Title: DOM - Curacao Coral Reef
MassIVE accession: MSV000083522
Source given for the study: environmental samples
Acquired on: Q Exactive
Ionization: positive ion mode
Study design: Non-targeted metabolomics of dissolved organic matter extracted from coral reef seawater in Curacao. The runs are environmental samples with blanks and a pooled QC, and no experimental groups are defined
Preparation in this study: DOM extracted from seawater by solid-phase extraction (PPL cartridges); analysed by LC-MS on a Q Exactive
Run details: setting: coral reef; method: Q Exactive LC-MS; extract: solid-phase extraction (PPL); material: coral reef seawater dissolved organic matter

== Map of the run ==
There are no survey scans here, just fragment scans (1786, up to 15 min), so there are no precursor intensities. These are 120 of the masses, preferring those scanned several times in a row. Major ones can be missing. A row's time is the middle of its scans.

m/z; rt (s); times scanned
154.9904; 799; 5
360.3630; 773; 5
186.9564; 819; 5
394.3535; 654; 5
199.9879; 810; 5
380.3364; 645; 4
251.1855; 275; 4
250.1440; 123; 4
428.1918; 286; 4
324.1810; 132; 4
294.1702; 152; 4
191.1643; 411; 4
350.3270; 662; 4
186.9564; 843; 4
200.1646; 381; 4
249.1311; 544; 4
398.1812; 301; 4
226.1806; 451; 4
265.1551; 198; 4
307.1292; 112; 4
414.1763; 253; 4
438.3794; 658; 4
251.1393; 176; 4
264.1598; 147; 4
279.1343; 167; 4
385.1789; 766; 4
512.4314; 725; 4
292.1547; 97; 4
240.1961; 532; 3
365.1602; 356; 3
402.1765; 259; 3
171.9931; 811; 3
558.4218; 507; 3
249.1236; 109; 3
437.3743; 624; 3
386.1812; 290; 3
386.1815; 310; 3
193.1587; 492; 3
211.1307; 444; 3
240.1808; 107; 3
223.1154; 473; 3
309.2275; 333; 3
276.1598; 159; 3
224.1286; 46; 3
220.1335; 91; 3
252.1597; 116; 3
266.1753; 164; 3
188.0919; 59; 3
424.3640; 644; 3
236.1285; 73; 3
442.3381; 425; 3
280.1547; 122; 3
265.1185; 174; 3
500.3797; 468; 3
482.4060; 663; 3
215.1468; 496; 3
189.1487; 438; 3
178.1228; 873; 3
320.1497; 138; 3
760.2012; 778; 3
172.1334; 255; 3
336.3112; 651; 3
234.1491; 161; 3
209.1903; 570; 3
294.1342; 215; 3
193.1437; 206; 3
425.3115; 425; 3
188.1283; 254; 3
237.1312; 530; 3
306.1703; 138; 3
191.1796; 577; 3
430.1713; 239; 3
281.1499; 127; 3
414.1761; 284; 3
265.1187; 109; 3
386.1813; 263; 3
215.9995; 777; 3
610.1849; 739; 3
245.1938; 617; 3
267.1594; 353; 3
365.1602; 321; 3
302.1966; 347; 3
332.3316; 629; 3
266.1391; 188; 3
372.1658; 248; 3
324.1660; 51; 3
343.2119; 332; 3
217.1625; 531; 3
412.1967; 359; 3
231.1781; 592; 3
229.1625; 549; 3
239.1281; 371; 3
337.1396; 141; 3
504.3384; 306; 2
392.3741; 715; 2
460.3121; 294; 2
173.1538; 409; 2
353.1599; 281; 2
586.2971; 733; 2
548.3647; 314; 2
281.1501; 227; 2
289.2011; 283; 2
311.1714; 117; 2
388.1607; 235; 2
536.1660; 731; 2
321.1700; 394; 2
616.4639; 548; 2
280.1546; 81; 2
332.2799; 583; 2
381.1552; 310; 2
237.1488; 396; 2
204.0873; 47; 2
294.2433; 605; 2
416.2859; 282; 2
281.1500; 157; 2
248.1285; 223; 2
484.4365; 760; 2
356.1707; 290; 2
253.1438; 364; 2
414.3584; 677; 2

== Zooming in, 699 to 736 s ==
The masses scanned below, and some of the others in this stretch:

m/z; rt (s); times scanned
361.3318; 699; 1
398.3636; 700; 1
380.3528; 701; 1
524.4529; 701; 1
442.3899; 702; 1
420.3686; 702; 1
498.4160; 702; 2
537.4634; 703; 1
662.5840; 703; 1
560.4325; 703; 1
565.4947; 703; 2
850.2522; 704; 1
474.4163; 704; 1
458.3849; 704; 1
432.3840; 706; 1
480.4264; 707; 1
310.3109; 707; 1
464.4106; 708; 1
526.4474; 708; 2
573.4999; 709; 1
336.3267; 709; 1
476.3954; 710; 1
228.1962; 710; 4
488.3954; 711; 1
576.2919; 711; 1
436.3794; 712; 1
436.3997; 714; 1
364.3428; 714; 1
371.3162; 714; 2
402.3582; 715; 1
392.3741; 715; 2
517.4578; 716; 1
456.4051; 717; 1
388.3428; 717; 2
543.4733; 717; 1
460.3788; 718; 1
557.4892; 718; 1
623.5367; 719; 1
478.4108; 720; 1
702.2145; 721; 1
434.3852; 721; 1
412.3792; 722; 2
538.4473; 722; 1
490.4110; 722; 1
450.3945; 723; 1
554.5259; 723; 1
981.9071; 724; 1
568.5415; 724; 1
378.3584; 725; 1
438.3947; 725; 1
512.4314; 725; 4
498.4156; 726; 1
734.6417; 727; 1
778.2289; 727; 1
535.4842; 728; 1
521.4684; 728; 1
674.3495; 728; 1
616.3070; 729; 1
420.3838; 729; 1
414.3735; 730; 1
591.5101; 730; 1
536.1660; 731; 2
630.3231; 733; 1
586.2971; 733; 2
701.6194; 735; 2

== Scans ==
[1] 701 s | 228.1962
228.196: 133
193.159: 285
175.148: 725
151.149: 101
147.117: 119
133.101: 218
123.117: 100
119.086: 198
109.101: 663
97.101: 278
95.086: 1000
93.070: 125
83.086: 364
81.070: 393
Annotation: Ion formula C13H26NO2+; adduct and structure open. Confidence 1.00. Class: Fatty Acyls.
Peak assignments: 81.070 C6H9+; 83.086 C6H11+; 93.070 C7H9+; 95.086 C7H11+; 97.101 C7H13+; 109.101 C8H13+; 119.086 C9H11+; 123.117 C9H15+; 133.101 C10H13+; 147.117 C11H15+; 151.149 C11H19+ loss of C2H7NO2; 175.148 C13H19+ loss of 2 H2O + NH3; 193.159 C13H21O+ loss of H2O + NH3; 228.196 C13H26NO2+ (precursor)

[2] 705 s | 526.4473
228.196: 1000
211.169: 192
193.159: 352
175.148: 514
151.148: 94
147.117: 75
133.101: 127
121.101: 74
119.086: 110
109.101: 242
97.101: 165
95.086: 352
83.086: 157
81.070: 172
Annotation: Formula only (level 4): ion C31H60NO5+; adduct uncertain.
Peak assignments: 81.070 C6H9+; 83.086 C6H11+; 95.086 C7H11+; 97.101 C7H13+; 109.101 C8H13+; 119.086 C9H11+; 121.101 C9H13+; 133.101 C10H13+; 147.117 C11H15+; 151.148 C11H19+; 175.148 C13H19+; 193.159 C13H21O+; 211.169 C13H23O2+; 228.196 C13H26NO2+

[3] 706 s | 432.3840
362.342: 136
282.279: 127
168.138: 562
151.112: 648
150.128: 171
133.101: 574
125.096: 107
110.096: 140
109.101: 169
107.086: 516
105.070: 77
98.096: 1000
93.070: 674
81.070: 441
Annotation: Ion C28H50NO2+, likely [M+H]+ of C28H49NO2; structure open. Confidence 0.77.
Peak assignments: 81.070 C6H9+; 93.070 C7H9+; 98.096 C6H12N+; 105.070 C8H9+; 107.086 C8H11+; 109.101 C8H13+; 110.096 C7H12N+; 125.096 C8H13O+; 133.101 C10H13+; 150.128 C10H16N+; 151.112 C10H15O+; 168.138 C10H18NO+; 282.279 C18H36NO+; 362.342 C24H44NO+ loss of C4H6O

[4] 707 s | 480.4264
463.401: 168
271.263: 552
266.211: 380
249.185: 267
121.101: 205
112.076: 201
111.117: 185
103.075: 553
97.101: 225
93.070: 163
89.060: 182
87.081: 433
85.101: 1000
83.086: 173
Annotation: Ion formula C26H58NO6+; adduct and structure open. Confidence 0.92. Class: Organooxygen compounds.
Peak assignments: 83.086 C6H11+; 85.101 C6H13+; 87.081 C5H11O+; 93.070 C7H9+; 97.101 C7H13+; 103.075 C5H11O2+; 111.117 C8H15+; 121.101 C9H13+; 249.185 C16H25O2+; 463.401 C26H55O6+ loss of NH3

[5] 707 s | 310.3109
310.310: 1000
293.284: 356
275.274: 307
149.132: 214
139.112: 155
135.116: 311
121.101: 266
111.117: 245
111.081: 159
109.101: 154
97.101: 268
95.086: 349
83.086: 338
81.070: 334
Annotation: Ion C20H40NO+, likely [M+H]+ of C20H39NO; structure open. Confidence 0.81.
Peak assignments: 81.070 C6H9+; 83.086 C6H11+; 95.086 C7H11+; 97.101 C7H13+; 109.101 C8H13+; 111.081 C7H11O+; 111.117 C8H15+; 121.101 C9H13+; 135.116 C10H15+; 139.112 C9H15O+; 149.132 C11H17+; 275.274 C20H35+ loss of H2O + NH3; 293.284 C20H37O+ loss of NH3; 310.310 C20H40NO+ (precursor)

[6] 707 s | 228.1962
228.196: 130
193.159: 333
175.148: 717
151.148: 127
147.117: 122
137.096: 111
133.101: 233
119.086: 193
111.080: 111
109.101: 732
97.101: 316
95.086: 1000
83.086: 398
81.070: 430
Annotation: Ion formula C13H26NO2+; adduct and structure open. Confidence 1.00. Class: Fatty Acyls.
Peak assignments: 81.070 C6H9+; 83.086 C6H11+; 95.086 C7H11+; 97.101 C7H13+; 109.101 C8H13+; 111.080 C7H11O+; 119.086 C9H11+; 133.101 C10H13+; 147.117 C11H15+; 151.148 C11H19+ loss of C2H7NO2; 175.148 C13H19+ loss of 2 H2O + NH3; 193.159 C13H21O+ loss of H2O + NH3; 228.196 C13H26NO2+ (precursor)

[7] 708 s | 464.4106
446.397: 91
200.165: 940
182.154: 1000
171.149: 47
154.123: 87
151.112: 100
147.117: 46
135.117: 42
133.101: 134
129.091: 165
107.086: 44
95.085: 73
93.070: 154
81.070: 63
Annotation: Ion formula C29H54NO3+; adduct and structure open. Confidence 0.91.
Peak assignments: 81.070 C6H9+; 93.070 C7H9+; 95.085 C7H11+; 107.086 C8H11+; 129.091 C7H13O2+; 133.101 C10H13+; 135.117 C10H15+; 147.117 C11H15+; 151.112 C10H15O+; 154.123 C9H16NO+; 182.154 C11H20NO+; 200.165 C11H22NO2+

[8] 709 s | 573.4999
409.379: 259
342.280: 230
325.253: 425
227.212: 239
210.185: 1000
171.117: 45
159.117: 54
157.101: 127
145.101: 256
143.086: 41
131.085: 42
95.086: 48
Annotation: A weak lead: Cer 36:6;O2, C36H61NO3, [M+NH4]+. Confidence 0.57.
Peak assignments: 95.086 C7H11+; 131.085 C10H11+; 143.086 C11H11+; 145.101 C11H13+; 157.101 C12H13+; 159.117 C12H15+; 171.117 C13H15+; 210.185 C13H24NO+; 227.212 C13H27N2O+; 342.280 C23H36NO+; 409.379 C25H49N2O2+

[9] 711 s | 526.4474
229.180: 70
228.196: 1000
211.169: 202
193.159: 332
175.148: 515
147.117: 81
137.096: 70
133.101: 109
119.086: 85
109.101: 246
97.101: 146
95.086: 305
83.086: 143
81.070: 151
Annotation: The ion is best explained as C31H60NO5+.
Peak assignments: 81.070 C6H9+; 83.086 C6H11+; 95.086 C7H11+; 97.101 C7H13+; 109.101 C8H13+; 119.086 C9H11+; 133.101 C10H13+; 137.096 C9H13O+; 147.117 C11H15+; 175.148 C13H19+; 193.159 C13H21O+; 211.169 C13H23O2+; 228.196 C13H26NO2+; 229.180 C13H25O3+

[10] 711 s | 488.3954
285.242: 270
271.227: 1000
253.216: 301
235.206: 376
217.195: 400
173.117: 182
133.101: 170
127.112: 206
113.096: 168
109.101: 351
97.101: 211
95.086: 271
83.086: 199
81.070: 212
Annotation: Ion formula C27H54NO6+; adduct and structure open. Confidence 0.98.
Peak assignments: 81.070 C6H9+; 83.086 C6H11+; 95.086 C7H11+; 97.101 C7H13+; 109.101 C8H13+; 113.096 C7H13O+; 127.112 C8H15O+; 133.101 C10H13+; 173.117 C9H17O3+; 217.195 C16H25+; 235.206 C16H27O+; 253.216 C16H29O2+; 271.227 C16H31O3+; 285.242 C17H33O3+

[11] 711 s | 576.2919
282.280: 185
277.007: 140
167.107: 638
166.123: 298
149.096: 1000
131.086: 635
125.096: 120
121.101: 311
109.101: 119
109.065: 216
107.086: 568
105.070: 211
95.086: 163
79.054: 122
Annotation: Small ions: 166.123 C10H16NO+, 149.096 C10H13O+, 131.086 C10H11+, 125.096 C8H13O+, 121.101 C9H13+, 109.101 C8H13+, 109.065 C7H9O+, 107.086 C8H11+, 105.070 C8H9+, 95.086 C7H11+, 79.054 C6H7+. Tentative formulas, best first: C29H42N3O9+ 0.19.

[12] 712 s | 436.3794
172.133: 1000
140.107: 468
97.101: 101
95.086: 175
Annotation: Ion C27H50NO3+, likely [M+H]+ of C27H49NO3; structure open. Confidence 0.97.
Peak assignments: 95.086 C7H11+; 97.101 C7H13+; 140.107 C8H14NO+; 172.133 C9H18NO2+

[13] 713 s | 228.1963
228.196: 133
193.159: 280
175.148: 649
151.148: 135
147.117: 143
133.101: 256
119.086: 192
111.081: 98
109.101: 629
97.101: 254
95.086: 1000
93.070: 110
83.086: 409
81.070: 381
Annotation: Ion formula C13H26NO2+; adduct and structure open. Confidence 1.00. Class: Fatty Acyls.
Peak assignments: 81.070 C6H9+; 83.086 C6H11+; 93.070 C7H9+; 95.086 C7H11+; 97.101 C7H13+; 109.101 C8H13+; 111.081 C7H11O+; 119.086 C9H11+; 133.101 C10H13+; 147.117 C11H15+; 151.148 C11H19+ loss of C2H7NO2; 175.148 C13H19+ loss of 2 H2O + NH3; 193.159 C13H21O+ loss of H2O + NH3; 228.196 C13H26NO2+ (precursor)

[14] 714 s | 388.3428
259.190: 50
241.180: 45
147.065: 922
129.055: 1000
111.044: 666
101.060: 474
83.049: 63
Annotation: Ion formula C22H46NO4+; adduct and structure open. Confidence 1.00. Class: Fatty Acyls.
Peak assignments: 83.049 C5H7O+; 101.060 C5H9O2+; 111.044 C6H7O2+; 129.055 C6H9O3+; 147.065 C6H11O4+; 259.190 C14H27O4+

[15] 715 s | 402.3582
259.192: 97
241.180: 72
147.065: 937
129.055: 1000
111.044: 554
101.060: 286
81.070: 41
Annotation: Ion formula C23H48NO4+; adduct and structure open. Confidence 0.98.
Peak assignments: 81.070 C6H9+; 101.060 C5H9O2+; 111.044 C6H7O2+; 129.055 C6H9O3+; 147.065 C6H11O4+

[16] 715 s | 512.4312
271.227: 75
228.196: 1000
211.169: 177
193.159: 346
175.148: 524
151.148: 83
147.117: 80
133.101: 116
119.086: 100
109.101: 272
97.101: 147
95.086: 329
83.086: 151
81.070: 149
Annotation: Best ion formula, uncertain: C30H58NO5+. Confidence 0.88.
Peak assignments: 81.070 C6H9+; 83.086 C6H11+; 95.086 C7H11+; 97.101 C7H13+; 109.101 C8H13+; 119.086 C9H11+; 133.101 C10H13+; 147.117 C11H15+; 151.148 C11H19+; 175.148 C13H19+; 193.159 C13H21O+; 211.169 C13H23O2+; 228.196 C13H26NO2+; 271.227 C16H31O3+

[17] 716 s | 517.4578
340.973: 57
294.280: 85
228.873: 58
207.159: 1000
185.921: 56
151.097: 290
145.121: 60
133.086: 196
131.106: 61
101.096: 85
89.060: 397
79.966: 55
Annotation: Small ions: 151.097 C6H15O4+, 133.086 C6H13O3+, 131.106 C7H15O2+, 101.096 C6H13O+, 89.060 C4H9O2+. Often a marker: 133.086 (polyethylene glycol unit), 89.060 (polyethylene glycol unit); isomers are possible.

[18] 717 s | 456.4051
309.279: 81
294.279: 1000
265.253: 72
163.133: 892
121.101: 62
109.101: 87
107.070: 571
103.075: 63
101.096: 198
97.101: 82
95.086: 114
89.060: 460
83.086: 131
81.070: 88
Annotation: Best ion formula, uncertain: C27H54NO4+. Confidence 0.81.
Peak assignments: 81.070 C6H9+; 83.086 C6H11+; 95.086 C7H11+; 97.101 C7H13+; 101.096 C6H13O+; 103.075 C5H11O2+; 107.070 C4H11O3+; 109.101 C8H13+; 121.101 C9H13+; 163.133 C8H19O3+; 265.253 C18H33O+; 294.279 C19H36NO+; 309.279 C20H37O2+

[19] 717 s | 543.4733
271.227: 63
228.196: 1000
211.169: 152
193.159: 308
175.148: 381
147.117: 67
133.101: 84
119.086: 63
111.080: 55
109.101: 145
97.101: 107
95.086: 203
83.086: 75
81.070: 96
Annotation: Tentative formulas, best first: C31H63N2O5+ 0.75. Top candidate: [M+NH4]+ of C31H59NO5. If C31H63N2O5+: fragments: 271.227 C16H31O3+, 228.196 C13H26NO2+, 211.169 C13H23O2+, 193.159 C13H21O+, 175.148 C13H19+, 147.117 C11H15+, 133.101 C10H13+, 119.086 C9H11+, 111.080 C7H11O+, 109.101 C8H13+, 97.101 C7H13+, 95.086 C7H11+, 83.086 C6H11+, 81.070 C6H9+.

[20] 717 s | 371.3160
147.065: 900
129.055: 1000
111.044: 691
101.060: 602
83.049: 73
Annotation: C22H42O4, seen as [M+H]+. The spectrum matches Di(2-ethylhexyl) adipate, CCCCC(CC)COC(=O)CCCCC(=O)OCC(CC)CCCC (MSI level 2).
Peak assignments: 83.049 C5H7O+; 101.060 C5H9O2+; 111.044 C6H7O2+; 129.055 C6H9O3+; 147.065 C6H11O4+

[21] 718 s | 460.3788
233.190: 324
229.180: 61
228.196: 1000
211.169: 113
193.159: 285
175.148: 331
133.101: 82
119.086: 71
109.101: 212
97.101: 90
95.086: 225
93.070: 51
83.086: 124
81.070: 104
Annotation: Best ion formula, uncertain: C29H50NO3+. Confidence 0.85.
Peak assignments: 81.070 C6H9+; 83.086 C6H11+; 93.070 C7H9+; 95.086 C7H11+; 97.101 C7H13+; 109.101 C8H13+; 119.086 C9H11+; 133.101 C10H13+; 175.148 C13H19+; 193.159 C13H21O+; 211.169 C13H23O2+; 228.196 C13H26NO2+; 229.180 C13H25O3+; 233.190 C16H25O+

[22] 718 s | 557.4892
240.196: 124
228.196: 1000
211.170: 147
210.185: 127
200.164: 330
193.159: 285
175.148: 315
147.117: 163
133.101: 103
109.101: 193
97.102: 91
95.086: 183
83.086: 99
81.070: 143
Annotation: Tentative formulas, best first: C32H65N2O5+ 0.84. If C32H65N2O5+: peaks explained: 240.196 C14H26NO2+, 228.196 C13H26NO2+, 211.170 C13H23O2+, 210.185 C13H24NO+, 200.164 C11H22NO2+, 193.159 C13H21O+, 175.148 C13H19+, 147.117 C11H15+, 133.101 C10H13+, 109.101 C8H13+, 97.102 C7H13+, 95.086 C7H11+, 83.086 C6H11+, 81.070 C6H9+.

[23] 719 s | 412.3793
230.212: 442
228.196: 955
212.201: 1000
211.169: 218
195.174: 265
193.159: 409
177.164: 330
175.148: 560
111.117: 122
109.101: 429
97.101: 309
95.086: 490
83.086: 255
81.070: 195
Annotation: Best ion formula, uncertain: C25H50NO3+. Another ion of the same compound would help confirm this. Confidence 0.66.
Peak assignments: 81.070 C6H9+; 83.086 C6H11+; 95.086 C7H11+; 97.101 C7H13+; 109.101 C8H13+; 111.117 C8H15+; 175.148 C13H19+; 177.164 C13H21+; 193.159 C13H21O+; 195.174 C13H23O+; 211.169 C13H23O2+; 212.201 C13H26NO+; 228.196 C13H26NO2+; 230.212 C13H28NO2+

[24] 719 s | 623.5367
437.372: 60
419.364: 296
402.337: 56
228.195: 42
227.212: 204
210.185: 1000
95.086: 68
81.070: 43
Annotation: Tentative formulas, best first: C37H71N2O5+ 0.76. If C37H71N2O5+: assigned ions: 419.364 C26H47N2O2+, 227.212 C13H27N2O+, 210.185 C13H24NO+, 95.086 C7H11+, 81.070 C6H9+.

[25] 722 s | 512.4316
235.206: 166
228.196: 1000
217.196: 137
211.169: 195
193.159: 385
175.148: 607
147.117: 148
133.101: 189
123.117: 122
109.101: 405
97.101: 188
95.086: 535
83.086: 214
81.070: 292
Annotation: Best ion formula, uncertain: C30H58NO5+. Confidence 0.88.
Peak assignments: 81.070 C6H9+; 83.086 C6H11+; 95.086 C7H11+; 97.101 C7H13+; 109.101 C8H13+; 123.117 C9H15+; 133.101 C10H13+; 147.117 C11H15+; 175.148 C13H19+; 193.159 C13H21O+; 211.169 C13H23O2+; 217.196 C16H25+; 228.196 C13H26NO2+; 235.206 C16H27O+

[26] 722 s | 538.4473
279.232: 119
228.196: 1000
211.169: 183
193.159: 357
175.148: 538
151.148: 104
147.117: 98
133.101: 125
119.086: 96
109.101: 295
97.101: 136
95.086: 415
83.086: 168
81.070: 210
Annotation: Ion formula C32H60NO5+; adduct and structure open. Confidence 0.91.
Peak assignments: 81.070 C6H9+; 83.086 C6H11+; 95.086 C7H11+; 97.101 C7H13+; 109.101 C8H13+; 119.086 C9H11+; 133.101 C10H13+; 147.117 C11H15+; 151.148 C11H19+; 175.148 C13H19+; 193.159 C13H21O+; 211.169 C13H23O2+; 228.196 C13H26NO2+; 279.232 C18H31O2+

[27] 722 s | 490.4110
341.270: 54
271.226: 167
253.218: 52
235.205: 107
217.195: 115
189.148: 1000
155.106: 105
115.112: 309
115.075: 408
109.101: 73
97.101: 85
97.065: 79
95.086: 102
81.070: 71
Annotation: Ion C27H56NO6+, likely [M+NH4]+ of C27H52O6; structure open. Confidence 0.99.
Peak assignments: 81.070 C6H9+; 95.086 C7H11+; 97.065 C6H9O+; 97.101 C7H13+; 109.101 C8H13+; 115.075 C6H11O2+; 115.112 C7H15O+; 155.106 C9H15O2+; 189.148 C10H21O3+; 217.195 C16H25+; 235.205 C16H27O+; 271.226 C16H31O3+

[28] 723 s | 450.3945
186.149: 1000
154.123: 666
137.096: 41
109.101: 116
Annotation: Ion formula C28H52NO3+; adduct and structure open. Confidence 1.00.
Peak assignments: 109.101 C8H13+; 137.096 C9H13O+; 154.123 C9H16NO+; 186.149 C10H20NO2+

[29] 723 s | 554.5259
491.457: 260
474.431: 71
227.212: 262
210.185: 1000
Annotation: Tentative formulas, best first: C33H68N3O3+ 0.58. Top candidate: [M+H]+ of C33H67N3O3. If C33H68N3O3+: peaks explained: 491.457 C31H59N2O2+, 227.212 C13H27N2O+, 210.185 C13H24NO+.

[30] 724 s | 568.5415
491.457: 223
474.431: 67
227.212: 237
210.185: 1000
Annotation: Tentative formulas, best first: C34H70N3O3+ 0.54. Top candidate: [M+H]+ of C34H69N3O3. If C34H70N3O3+: fragments: 491.457 C31H59N2O2+, 227.212 C13H27N2O+, 210.185 C13H24NO+.

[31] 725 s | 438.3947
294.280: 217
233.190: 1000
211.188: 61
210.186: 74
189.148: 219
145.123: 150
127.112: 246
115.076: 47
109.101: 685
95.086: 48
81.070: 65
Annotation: Ion formula C27H52NO3+; adduct and structure open. Confidence 0.94. Class: Steroids and steroid derivatives.
Peak assignments: 81.070 C6H9+; 95.086 C7H11+; 109.101 C8H13+; 115.076 C6H11O2+; 127.112 C8H15O+; 145.123 C8H17O2+; 189.148 C10H21O3+; 210.186 C13H24NO+; 233.190 C16H25O+; 294.280 C19H36NO+

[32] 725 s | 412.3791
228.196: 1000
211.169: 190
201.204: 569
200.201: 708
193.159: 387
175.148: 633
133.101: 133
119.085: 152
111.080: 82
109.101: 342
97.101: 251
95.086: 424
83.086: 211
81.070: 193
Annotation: Formula C25H49NO3 ([M+H]+), rings plus double bonds: 2. No structure assigned.
Peak assignments: 81.070 C6H9+; 83.086 C6H11+; 95.086 C7H11+; 97.101 C7H13+; 109.101 C8H13+; 111.080 C7H11O+; 119.085 C9H11+; 133.101 C10H13+; 175.148 C13H19+; 193.159 C13H21O+; 200.201 C12H26NO+; 211.169 C13H23O2+; 228.196 C13H26NO2+

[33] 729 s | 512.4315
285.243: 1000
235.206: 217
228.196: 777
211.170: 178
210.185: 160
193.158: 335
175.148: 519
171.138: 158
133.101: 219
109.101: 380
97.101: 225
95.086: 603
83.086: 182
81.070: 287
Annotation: Best ion formula, uncertain: C30H58NO5+. Confidence 0.88.
Peak assignments: 81.070 C6H9+; 83.086 C6H11+; 95.086 C7H11+; 97.101 C7H13+; 109.101 C8H13+; 133.101 C10H13+; 171.138 C10H19O2+; 175.148 C13H19+; 193.158 C13H21O+; 210.185 C13H24NO+; 211.170 C13H23O2+; 228.196 C13H26NO2+; 235.206 C16H27O+; 285.243 C17H33O3+

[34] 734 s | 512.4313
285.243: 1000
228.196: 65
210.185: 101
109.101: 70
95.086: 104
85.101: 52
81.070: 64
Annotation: Best ion formula, uncertain: C30H58NO5+. Confidence 0.81. Class: Glycerolipids.
Peak assignments: 81.070 C6H9+; 85.101 C6H13+; 95.086 C7H11+; 109.101 C8H13+; 210.185 C13H24NO+; 228.196 C13H26NO2+; 285.243 C17H33O3+

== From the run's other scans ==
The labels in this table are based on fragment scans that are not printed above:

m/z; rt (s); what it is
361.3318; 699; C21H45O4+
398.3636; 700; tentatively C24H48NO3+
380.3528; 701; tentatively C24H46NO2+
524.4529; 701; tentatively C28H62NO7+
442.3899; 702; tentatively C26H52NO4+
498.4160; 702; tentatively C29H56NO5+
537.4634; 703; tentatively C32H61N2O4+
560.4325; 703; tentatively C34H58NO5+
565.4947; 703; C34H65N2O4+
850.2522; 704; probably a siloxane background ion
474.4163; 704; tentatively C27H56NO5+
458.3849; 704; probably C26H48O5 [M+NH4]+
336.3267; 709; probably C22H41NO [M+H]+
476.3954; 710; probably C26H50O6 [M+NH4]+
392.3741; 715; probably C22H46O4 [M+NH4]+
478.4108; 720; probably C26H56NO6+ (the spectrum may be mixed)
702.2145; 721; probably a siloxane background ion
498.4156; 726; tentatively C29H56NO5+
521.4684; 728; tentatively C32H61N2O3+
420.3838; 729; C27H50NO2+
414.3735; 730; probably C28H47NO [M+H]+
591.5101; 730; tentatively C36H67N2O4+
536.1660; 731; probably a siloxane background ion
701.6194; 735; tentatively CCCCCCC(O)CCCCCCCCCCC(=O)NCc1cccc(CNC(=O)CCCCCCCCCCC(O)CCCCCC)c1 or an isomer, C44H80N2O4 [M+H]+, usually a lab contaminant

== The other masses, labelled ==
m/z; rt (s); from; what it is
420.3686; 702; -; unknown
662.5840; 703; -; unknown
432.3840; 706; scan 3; probably C28H49NO2 [M+H]+
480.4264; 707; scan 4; C26H58NO6+
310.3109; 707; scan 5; probably C20H39NO [M+H]+
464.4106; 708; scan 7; C29H54NO3+
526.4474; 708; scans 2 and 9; C31H60NO5+
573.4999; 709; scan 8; tentatively Cer 36:6;O2, C36H61NO3 [M+NH4]+
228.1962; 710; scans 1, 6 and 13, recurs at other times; C13H26NO2+ (perhaps background, or a peak's tail)
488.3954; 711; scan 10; C27H54NO6+
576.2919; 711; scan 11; unknown
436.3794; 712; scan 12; probably C27H49NO3 [M+H]+
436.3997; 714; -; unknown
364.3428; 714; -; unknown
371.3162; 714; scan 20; putatively Di(2-ethylhexyl) adipate, C22H42O4 [M+H]+, usually a lab contaminant
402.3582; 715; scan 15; C23H48NO4+
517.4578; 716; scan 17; unknown
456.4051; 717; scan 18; tentatively C27H54NO4+
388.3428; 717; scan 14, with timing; probably [M+NH4]+ of the molecule that gives 371.3162 (putatively Di(2-ethylhexyl) adipate), usually a lab contaminant
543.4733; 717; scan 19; unknown
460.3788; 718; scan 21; tentatively C29H50NO3+
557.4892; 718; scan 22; unknown
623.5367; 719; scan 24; unknown
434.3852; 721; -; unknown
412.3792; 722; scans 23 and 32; probably C25H49NO3 [M+H]+
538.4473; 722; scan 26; C32H60NO5+
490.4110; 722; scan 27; probably C27H52O6 [M+NH4]+
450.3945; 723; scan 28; C28H52NO3+
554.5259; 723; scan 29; unknown
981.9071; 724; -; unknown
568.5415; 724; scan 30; unknown
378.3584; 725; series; probably a PEG-type polymer or detergent, one of a series with steps of C2H4O
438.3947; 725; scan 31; C27H52NO3+
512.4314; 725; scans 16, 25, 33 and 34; tentatively C30H58NO5+
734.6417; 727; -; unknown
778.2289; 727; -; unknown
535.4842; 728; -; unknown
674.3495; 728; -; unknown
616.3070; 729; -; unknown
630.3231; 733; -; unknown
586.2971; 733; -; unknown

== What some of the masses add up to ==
- At 714 s, 2 masses probably come from one molecule, putatively Di(2-ethylhexyl) adipate (C22H42O4), usually a lab contaminant: 371.3162 [M+H]+ and 388.3428 [M+NH4]+.